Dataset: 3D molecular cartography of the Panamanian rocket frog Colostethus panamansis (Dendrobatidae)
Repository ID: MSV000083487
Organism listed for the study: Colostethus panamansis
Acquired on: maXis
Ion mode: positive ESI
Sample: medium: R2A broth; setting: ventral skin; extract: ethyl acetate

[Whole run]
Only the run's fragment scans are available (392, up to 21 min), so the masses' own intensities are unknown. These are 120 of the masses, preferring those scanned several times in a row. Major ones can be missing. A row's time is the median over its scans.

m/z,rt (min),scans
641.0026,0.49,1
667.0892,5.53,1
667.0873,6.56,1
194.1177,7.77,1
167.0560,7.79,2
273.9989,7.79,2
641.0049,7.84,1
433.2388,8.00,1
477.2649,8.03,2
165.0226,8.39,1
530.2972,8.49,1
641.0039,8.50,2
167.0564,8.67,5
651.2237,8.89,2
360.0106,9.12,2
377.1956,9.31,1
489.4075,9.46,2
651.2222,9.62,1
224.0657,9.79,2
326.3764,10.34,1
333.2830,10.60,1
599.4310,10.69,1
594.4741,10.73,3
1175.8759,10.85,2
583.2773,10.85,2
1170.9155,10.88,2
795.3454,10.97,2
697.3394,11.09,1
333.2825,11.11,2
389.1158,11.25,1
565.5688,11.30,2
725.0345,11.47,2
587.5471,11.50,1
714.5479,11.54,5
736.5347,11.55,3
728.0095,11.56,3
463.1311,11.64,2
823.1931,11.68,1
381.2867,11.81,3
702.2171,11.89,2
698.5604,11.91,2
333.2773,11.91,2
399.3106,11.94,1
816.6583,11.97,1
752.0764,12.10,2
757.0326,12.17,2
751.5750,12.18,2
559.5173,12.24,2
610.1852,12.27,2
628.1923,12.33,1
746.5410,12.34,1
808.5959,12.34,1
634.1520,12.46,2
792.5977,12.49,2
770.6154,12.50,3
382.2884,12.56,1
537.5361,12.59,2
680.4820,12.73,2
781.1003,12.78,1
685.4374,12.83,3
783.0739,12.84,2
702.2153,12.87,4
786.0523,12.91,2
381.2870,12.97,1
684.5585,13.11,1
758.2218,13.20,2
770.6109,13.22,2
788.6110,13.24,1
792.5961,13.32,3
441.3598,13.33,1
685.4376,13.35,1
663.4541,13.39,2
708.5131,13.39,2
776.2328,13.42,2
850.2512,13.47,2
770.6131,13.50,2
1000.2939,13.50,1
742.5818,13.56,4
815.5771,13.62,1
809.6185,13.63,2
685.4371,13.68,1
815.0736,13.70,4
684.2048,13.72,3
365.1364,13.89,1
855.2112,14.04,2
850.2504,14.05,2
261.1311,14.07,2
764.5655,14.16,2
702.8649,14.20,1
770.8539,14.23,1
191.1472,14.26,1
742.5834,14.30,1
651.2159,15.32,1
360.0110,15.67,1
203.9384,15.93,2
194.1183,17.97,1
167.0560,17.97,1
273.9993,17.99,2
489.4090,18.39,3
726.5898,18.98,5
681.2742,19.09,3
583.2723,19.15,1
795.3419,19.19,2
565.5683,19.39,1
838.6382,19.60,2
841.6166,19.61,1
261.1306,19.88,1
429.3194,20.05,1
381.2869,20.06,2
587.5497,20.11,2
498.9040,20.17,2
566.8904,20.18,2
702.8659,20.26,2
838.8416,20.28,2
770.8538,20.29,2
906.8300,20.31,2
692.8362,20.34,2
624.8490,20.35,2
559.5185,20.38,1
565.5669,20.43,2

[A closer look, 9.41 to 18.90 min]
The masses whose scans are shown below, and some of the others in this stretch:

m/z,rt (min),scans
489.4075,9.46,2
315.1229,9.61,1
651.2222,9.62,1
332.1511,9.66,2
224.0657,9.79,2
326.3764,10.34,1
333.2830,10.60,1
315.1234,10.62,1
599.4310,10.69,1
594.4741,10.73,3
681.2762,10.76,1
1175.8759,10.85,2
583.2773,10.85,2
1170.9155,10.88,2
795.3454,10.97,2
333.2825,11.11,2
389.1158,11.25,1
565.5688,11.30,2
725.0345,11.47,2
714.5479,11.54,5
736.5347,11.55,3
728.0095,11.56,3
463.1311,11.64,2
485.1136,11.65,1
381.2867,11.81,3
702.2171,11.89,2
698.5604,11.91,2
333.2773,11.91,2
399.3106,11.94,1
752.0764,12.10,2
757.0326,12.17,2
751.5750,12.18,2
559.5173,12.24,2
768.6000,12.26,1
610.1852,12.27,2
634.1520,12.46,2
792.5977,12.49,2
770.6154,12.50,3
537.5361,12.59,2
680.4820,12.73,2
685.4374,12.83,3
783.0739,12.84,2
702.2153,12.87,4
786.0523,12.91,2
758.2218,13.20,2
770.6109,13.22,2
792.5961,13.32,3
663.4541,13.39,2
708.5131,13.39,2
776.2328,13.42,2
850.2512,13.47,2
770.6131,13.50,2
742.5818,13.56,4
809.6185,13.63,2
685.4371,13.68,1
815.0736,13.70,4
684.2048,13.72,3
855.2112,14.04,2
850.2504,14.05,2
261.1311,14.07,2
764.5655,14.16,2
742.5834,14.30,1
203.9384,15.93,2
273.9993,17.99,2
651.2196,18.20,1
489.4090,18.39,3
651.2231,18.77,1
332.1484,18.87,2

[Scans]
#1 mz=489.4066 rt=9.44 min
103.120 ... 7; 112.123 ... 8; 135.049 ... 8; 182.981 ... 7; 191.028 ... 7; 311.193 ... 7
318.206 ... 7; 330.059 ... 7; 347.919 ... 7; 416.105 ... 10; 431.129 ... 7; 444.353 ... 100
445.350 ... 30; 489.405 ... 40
Ion formula probably C30H53N2O3+.
Peak formulas, by exact mass: 489.405 = precursor; 444.353 = C28H46NO3+ loss of C2H7N; 318.206 = C19H28NO3+ loss of C11H25N

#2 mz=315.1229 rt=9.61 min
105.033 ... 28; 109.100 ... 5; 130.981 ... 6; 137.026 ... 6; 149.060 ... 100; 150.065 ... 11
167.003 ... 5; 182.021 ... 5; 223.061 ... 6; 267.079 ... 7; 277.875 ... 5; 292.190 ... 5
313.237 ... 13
Likely Diethylene glycol dibenzoate, O=C(OCCOCCOC(=O)c1ccccc1)c1ccccc1 or a close isomer (C18H18O5, [M+H]+).
Peak formulas, by exact mass: 223.061 = C11H11O5+ loss of C7H8; 149.060 = C9H9O2+ loss of C9H10O3; 109.100 = C8H13+; 105.033 = C7H5O+
Possible structures for C18H18O5 [M+H]+ (probability): Diethylene glycol dibenzoate, O=C(OCCOCCOC(=O)c1ccccc1)c1ccccc1, p=0.41; something else, p=0.59

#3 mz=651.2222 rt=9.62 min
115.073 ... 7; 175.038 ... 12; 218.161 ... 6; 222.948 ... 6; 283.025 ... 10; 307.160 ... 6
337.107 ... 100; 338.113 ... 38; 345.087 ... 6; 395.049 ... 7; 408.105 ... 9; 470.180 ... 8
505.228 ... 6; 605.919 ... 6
[2M+Na]+ of C18H18O5, probably Diethylene glycol dibenzoate, O=C(OCCOCCOC(=O)c1ccccc1)c1ccccc1. Another ion of the same compound would help confirm this.
Peak formulas, by exact mass: 395.049 = C22H12NaO6+; 345.087 = C23H14NaO2+

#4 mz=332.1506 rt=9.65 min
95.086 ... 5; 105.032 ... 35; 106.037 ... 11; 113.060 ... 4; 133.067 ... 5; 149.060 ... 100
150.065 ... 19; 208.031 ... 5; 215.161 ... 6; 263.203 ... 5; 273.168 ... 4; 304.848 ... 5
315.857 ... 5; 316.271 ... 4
Ion formula probably C18H22NO5+. Another ion of the same compound would help confirm this.
Peak formulas, by exact mass: 149.060 = C9H9O2+ loss of C9H13NO3; 113.060 = C6H9O2+; 105.032 = C7H5O+; 95.086 = C7H11+

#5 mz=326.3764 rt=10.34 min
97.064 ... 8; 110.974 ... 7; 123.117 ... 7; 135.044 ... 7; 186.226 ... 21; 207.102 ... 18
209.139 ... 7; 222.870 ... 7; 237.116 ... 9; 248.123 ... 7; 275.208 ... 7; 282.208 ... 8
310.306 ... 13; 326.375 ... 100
Ion formula probably C22H48N+. A better scan would help confirm this.

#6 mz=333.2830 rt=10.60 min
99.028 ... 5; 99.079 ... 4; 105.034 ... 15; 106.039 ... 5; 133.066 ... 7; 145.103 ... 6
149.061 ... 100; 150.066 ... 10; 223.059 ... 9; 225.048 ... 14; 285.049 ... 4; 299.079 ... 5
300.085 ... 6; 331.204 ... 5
Ranked ion formulas (unconfirmed): C22H37O2+, score 0.21.

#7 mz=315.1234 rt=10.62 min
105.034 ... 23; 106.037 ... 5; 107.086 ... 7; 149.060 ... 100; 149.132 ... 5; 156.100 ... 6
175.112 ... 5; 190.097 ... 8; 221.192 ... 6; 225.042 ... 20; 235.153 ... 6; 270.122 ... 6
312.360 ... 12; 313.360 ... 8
[M+H]+ of C18H18O5, probably Diethylene glycol dibenzoate, O=C(OCCOCCOC(=O)c1ccccc1)c1ccccc1.
Peak formulas, by exact mass: 175.112 = C12H15O+ loss of C6H4O4; 149.060 = C9H9O2+ (*CCOC(=O)c1ccccc1); 107.086 = C8H11+; 105.034 = C7H5O+ benzoyl
Possible structures for C18H18O5 [M+H]+ (probability): Diethylene glycol dibenzoate, O=C(OCCOCCOC(=O)c1ccccc1)c1ccccc1, p=0.81; something else, p=0.19

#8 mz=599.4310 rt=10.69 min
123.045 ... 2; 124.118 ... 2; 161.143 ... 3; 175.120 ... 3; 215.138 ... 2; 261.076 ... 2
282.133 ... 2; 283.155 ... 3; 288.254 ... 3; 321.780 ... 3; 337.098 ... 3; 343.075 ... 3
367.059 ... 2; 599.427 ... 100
Ion formula probably C35H60NaO6+. Another ion of the same compound would help confirm this.

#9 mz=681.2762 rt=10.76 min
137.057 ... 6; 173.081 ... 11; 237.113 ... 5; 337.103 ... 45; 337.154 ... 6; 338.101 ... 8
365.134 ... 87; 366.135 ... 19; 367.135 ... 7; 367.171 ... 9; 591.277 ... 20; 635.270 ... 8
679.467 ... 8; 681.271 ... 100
Ranked ion formulas (unconfirmed): C34H41N4O11+, score 0.21.

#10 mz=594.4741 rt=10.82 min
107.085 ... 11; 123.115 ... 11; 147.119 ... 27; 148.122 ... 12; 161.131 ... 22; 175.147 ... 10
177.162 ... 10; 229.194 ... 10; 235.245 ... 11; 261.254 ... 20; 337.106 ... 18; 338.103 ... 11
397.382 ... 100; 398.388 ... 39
C35H64NO6+; most likely C35H60O6 as [M+NH4]+. No structure assigned. Class: Steroids and steroid derivatives.
Peak formulas, by exact mass: 397.382 = C29H49+ loss of C6H15NO6; 229.194 = C17H25+; 177.162 = C13H21+; 175.147 = C13H19+; 161.131 = C12H17+; 147.119 = C11H15+; 123.115 = C9H15+; 107.085 = C8H11+

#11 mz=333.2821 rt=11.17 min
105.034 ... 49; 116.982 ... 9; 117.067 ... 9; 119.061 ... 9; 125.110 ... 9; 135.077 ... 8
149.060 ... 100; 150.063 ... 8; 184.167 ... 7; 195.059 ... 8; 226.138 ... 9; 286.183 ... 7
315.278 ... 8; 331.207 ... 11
Ranked ion formulas (unconfirmed): C22H37O2+, score 0.15.

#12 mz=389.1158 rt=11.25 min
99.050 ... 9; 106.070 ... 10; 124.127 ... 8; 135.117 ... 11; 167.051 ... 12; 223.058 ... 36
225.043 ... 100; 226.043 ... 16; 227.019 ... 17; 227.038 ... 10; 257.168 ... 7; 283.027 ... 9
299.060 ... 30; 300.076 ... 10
Ion formula probably C20H16F3N2O3+. A better scan would help confirm this.
Peak formulas, by exact mass: 299.060 = C16H9F2N2O2+ loss of C4H7FO
Possible structures for C20H17F3N2O4 [M+H-H2O]+ (probability): floctafenine, O=C(OCC(O)CO)c1ccccc1Nc1ccnc2c(C(F)(F)F)cccc12, p=0.14; something else, p=0.86

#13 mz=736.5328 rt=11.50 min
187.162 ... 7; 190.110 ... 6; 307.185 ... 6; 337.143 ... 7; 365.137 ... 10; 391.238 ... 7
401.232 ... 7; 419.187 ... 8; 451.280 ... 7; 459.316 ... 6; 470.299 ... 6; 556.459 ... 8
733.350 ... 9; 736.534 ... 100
Likely the lipid HexCer 34:2;O3 (C40H75NO9, [M+Na]+). Another ion of the same compound would help confirm this.
Peak formulas, by exact mass: 736.534 = precursor; 307.185 = C16H28NaO4+; 190.110 = C8H16NO4+

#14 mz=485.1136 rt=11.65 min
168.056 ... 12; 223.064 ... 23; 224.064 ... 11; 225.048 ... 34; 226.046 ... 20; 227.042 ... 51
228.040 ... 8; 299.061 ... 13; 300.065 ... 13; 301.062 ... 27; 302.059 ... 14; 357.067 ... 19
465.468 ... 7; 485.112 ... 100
The ion is C23H21F3N2NaO3S+. Another ion of the same compound would help confirm this.

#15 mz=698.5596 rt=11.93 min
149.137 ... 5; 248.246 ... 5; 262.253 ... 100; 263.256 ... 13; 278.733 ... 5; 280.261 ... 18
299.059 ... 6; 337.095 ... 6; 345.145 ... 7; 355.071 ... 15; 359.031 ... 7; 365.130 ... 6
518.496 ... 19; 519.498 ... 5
Tentatively the lipid HexCer 34:2;O2 (C40H75NO8, [M+H]+).
Peak formulas, by exact mass: 518.496 = C34H64NO2+ loss of C6H12O6; 280.261 = C18H34NO+; 262.253 = C18H32N+

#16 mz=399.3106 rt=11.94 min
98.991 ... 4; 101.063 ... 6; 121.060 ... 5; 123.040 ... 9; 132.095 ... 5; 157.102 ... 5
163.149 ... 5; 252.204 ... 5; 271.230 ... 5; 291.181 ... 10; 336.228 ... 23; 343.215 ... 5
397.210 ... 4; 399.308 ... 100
Small ions: 163.149 C12H19+.

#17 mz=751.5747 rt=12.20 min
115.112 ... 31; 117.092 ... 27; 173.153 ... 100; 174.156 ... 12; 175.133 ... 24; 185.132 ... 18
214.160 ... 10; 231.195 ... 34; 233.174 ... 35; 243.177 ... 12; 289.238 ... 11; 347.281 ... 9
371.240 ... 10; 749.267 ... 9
Ion formula probably C44H79O9+. Another ion of the same compound would help confirm this.
Peak formulas, by exact mass: 347.281 = C19H39O5+; 289.238 = C16H33O4+; 243.177 = C17H23O+; 233.174 = C12H25O4+; 231.195 = C13H27O3+; 185.132 = C14H17+; 175.133 = C9H19O3+; 173.153 = C10H21O2+; 117.092 = C6H13O2+; 115.112 = C7H15O+

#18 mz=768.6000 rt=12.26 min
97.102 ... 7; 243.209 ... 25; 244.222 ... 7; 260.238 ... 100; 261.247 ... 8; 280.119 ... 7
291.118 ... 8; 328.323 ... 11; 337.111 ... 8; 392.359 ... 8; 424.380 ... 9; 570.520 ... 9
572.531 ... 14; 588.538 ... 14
Likely the lipid HexCer 38:3;O3 (C44H81NO9, [M+H]+).
Peak formulas, by exact mass: 588.538 = C38H70NO3+ loss of C6H12O6; 570.520 = C38H68NO2+ loss of C6H14O7; 424.380 = C26H50NO3+; 328.323 = C20H42NO2+; 280.119 = C14H18NO5+; 260.238 = C18H30N+; 243.209 = C18H27+; 97.102 = C7H13+

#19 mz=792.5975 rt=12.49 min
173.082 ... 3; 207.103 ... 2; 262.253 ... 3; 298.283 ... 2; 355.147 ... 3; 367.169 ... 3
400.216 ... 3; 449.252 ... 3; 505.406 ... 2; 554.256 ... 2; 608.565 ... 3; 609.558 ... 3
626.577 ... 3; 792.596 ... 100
Lipid HexCer 38:2;O3 (C44H83NO9, [M+Na]+); chains and positions are not fixed. Another ion of the same compound would help confirm this.
Peak formulas, by exact mass: 792.596 = precursor; 505.406 = C28H57O7+; 449.252 = C23H38NaO7+; 207.103 = C12H15O3+; 173.082 = C8H13O4+

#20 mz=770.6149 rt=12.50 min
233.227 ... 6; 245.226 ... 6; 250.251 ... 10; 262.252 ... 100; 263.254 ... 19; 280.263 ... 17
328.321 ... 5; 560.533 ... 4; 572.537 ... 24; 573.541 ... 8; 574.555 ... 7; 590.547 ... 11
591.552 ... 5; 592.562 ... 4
Appears at about the same time as scan 19, and the two masses fit one molecule, C44H83NO9, as [M+Na]+ there and [M+H]+ here. Lipid HexCer 38:2;O3 (C44H83NO9, [M+H]+); chains and positions are not fixed.
Peak formulas, by exact mass: 592.562 = C38H74NO3+ loss of C6H10O6; 590.547 = C38H72NO3+ loss of C6H12O6; 574.555 = C38H72NO2+ loss of C6H12O7; 572.537 = C38H70NO2+ loss of C6H14O7; 328.321 = C20H42NO2+; 280.263 = C18H34NO+; 262.252 = C18H32N+; 250.251 = C17H32N+; 245.226 = C18H29+; 233.227 = C17H29+

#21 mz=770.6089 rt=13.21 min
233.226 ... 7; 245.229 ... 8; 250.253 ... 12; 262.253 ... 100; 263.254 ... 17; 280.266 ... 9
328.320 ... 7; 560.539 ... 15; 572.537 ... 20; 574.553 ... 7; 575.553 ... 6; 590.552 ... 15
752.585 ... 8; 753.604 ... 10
Lipid HexCer 38:2;O3 (C44H83NO9, [M+H]+); chains and positions are not fixed.
Peak formulas, by exact mass: 590.552 = C38H72NO3+ loss of C6H12O6; 575.553 = C42H71+; 574.553 = C38H72NO2+ loss of C6H12O7; 572.537 = C38H70NO2+ loss of C6H14O7; 560.539 = C37H70NO2+; 328.320 = C20H42NO2+; 280.266 = C18H34NO+; 262.253 = C18H32N+; 250.253 = C17H32N+; 245.229 = C18H29+; 233.226 = C17H29+

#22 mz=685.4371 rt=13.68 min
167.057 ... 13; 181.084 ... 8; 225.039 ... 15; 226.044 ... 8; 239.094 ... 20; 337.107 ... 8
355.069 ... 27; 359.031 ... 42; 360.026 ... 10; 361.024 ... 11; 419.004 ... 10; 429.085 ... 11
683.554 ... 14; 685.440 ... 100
Likely siloxane background ion. A better scan would help confirm this.

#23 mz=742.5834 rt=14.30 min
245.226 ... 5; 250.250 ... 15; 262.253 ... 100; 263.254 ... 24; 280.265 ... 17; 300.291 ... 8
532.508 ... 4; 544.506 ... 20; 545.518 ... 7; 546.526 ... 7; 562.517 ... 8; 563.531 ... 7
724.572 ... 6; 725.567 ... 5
C42H80NO9+; most likely C42H79NO9 as [M+H]+. No structure assigned.
Peak formulas, by exact mass: 724.572 = C42H78NO8+ loss of H2O; 562.517 = C36H68NO3+ loss of C6H12O6; 546.526 = C36H68NO2+ loss of C6H12O7; 545.518 = C33H69O5+ loss of C9H11NO4; 544.506 = C36H66NO2+ loss of C6H14O7; 300.291 = C18H38NO2+; 280.265 = C18H34NO+; 262.253 = C18H32N+; 250.250 = C17H32N+; 245.226 = C18H29+

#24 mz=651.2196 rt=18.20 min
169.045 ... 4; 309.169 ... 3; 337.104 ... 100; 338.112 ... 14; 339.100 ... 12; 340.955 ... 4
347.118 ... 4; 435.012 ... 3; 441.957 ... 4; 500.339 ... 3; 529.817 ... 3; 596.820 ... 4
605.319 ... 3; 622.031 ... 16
Ion formula probably C36H36NaO10+.

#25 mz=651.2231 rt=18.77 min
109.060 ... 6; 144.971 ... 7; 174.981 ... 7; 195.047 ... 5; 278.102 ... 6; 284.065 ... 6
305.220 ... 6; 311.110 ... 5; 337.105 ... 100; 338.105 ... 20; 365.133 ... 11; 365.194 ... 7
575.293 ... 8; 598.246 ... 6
Ion formula probably C36H36NaO10+. Another ion of the same compound would help confirm this.

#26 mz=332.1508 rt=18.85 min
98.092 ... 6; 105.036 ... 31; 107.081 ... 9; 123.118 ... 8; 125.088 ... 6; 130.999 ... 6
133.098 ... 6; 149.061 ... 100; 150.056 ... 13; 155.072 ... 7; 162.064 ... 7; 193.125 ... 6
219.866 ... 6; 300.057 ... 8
Ion formula probably C18H22NO5+.
Peak formulas, by exact mass: 150.056 = C8H8NO2+ loss of C10H14O3; 149.061 = C9H9O2+ loss of C9H13NO3; 130.999 = C4H3O5+; 123.118 = C9H15+

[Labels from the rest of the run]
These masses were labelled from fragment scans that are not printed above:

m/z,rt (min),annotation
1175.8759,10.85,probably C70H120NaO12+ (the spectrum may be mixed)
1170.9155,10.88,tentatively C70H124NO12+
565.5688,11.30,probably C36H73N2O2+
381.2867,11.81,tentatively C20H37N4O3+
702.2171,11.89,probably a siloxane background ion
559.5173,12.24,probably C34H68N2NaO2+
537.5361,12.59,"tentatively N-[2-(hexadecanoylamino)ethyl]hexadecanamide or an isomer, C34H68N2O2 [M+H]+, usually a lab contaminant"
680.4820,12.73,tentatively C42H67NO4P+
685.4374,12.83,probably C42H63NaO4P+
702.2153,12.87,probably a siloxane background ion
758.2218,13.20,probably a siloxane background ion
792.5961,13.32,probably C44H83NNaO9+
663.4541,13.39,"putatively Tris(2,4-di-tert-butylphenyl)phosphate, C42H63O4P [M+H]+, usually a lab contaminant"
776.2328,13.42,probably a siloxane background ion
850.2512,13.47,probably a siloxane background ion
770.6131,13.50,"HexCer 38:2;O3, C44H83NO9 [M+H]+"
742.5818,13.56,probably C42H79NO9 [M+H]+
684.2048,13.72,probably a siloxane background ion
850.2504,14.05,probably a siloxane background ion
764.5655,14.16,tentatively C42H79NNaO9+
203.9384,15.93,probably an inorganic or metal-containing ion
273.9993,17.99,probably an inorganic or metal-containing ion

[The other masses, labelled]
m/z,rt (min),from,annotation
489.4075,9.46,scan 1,tentatively C30H53N2O3+
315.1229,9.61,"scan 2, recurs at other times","likely Diethylene glycol dibenzoate or an isomer, C18H18O5 [M+H]+, usually a lab contaminant (perhaps background, or a peak's tail)"
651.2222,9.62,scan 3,"likely Diethylene glycol dibenzoate, C18H18O5 [2M+Na]+, usually a lab contaminant"
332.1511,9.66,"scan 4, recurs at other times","tentatively C18H22NO5+ (perhaps background, or a peak's tail)"
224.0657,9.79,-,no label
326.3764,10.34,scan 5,tentatively C22H48N+
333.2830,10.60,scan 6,no label
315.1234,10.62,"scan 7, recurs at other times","likely Diethylene glycol dibenzoate, C18H18O5 [M+H]+, usually a lab contaminant (perhaps background, or a peak's tail)"
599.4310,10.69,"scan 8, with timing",probably [M+Na]+ of the molecule that gives 594.4741 (C35H60O6)
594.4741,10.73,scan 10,probably C35H60O6 [M+NH4]+
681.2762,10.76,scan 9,no label
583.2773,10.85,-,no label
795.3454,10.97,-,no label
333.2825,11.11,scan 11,no label
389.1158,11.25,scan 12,tentatively C20H16F3N2O3+
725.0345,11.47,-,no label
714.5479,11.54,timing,probably [M+H]+ of the molecule that gives 736.5347 (likely HexCer 34:2;O3)
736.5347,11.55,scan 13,"likely HexCer 34:2;O3, C40H75NO9 [M+Na]+"
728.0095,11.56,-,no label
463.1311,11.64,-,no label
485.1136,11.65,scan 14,probably C23H21F3N2NaO3S+
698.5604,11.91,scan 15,"tentatively HexCer 34:2;O2, C40H75NO8 [M+H]+"
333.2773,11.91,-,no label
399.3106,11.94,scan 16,no label
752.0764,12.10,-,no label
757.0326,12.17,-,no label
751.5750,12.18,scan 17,tentatively C44H79O9+
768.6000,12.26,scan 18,"likely HexCer 38:3;O3, C44H81NO9 [M+H]+"
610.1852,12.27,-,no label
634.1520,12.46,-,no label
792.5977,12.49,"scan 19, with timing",probably [M+Na]+ of the molecule that gives 770.6154 (HexCer 38:2;O3)
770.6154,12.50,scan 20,"HexCer 38:2;O3, C44H83NO9 [M+H]+"
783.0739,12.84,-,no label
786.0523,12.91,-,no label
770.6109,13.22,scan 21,"HexCer 38:2;O3, C44H83NO9 [M+H]+"
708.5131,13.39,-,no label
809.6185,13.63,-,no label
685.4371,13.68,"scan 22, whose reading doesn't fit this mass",no label
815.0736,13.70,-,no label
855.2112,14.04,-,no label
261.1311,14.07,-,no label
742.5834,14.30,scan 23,probably C42H79NO9 [M+H]+
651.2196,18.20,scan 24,tentatively C36H36NaO10+
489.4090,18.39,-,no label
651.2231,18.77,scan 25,tentatively C36H36NaO10+
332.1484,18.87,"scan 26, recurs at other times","tentatively C18H22NO5+ (perhaps background, or a peak's tail)"

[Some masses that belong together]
- At 10.73 min, 2 masses probably come from one molecule, C35H60O6: 594.4741 [M+NH4]+ and 599.4310 [M+Na]+.
- At 11.55 min, 2 masses probably come from one molecule, likely HexCer 34:2;O3 (C40H75NO9): 736.5347 [M+Na]+ and 714.5479 [M+H]+.
- At 12.50 min, 2 masses probably come from one molecule, HexCer 38:2;O3 (C44H83NO9): 770.6154 [M+H]+ and 792.5977 [M+Na]+.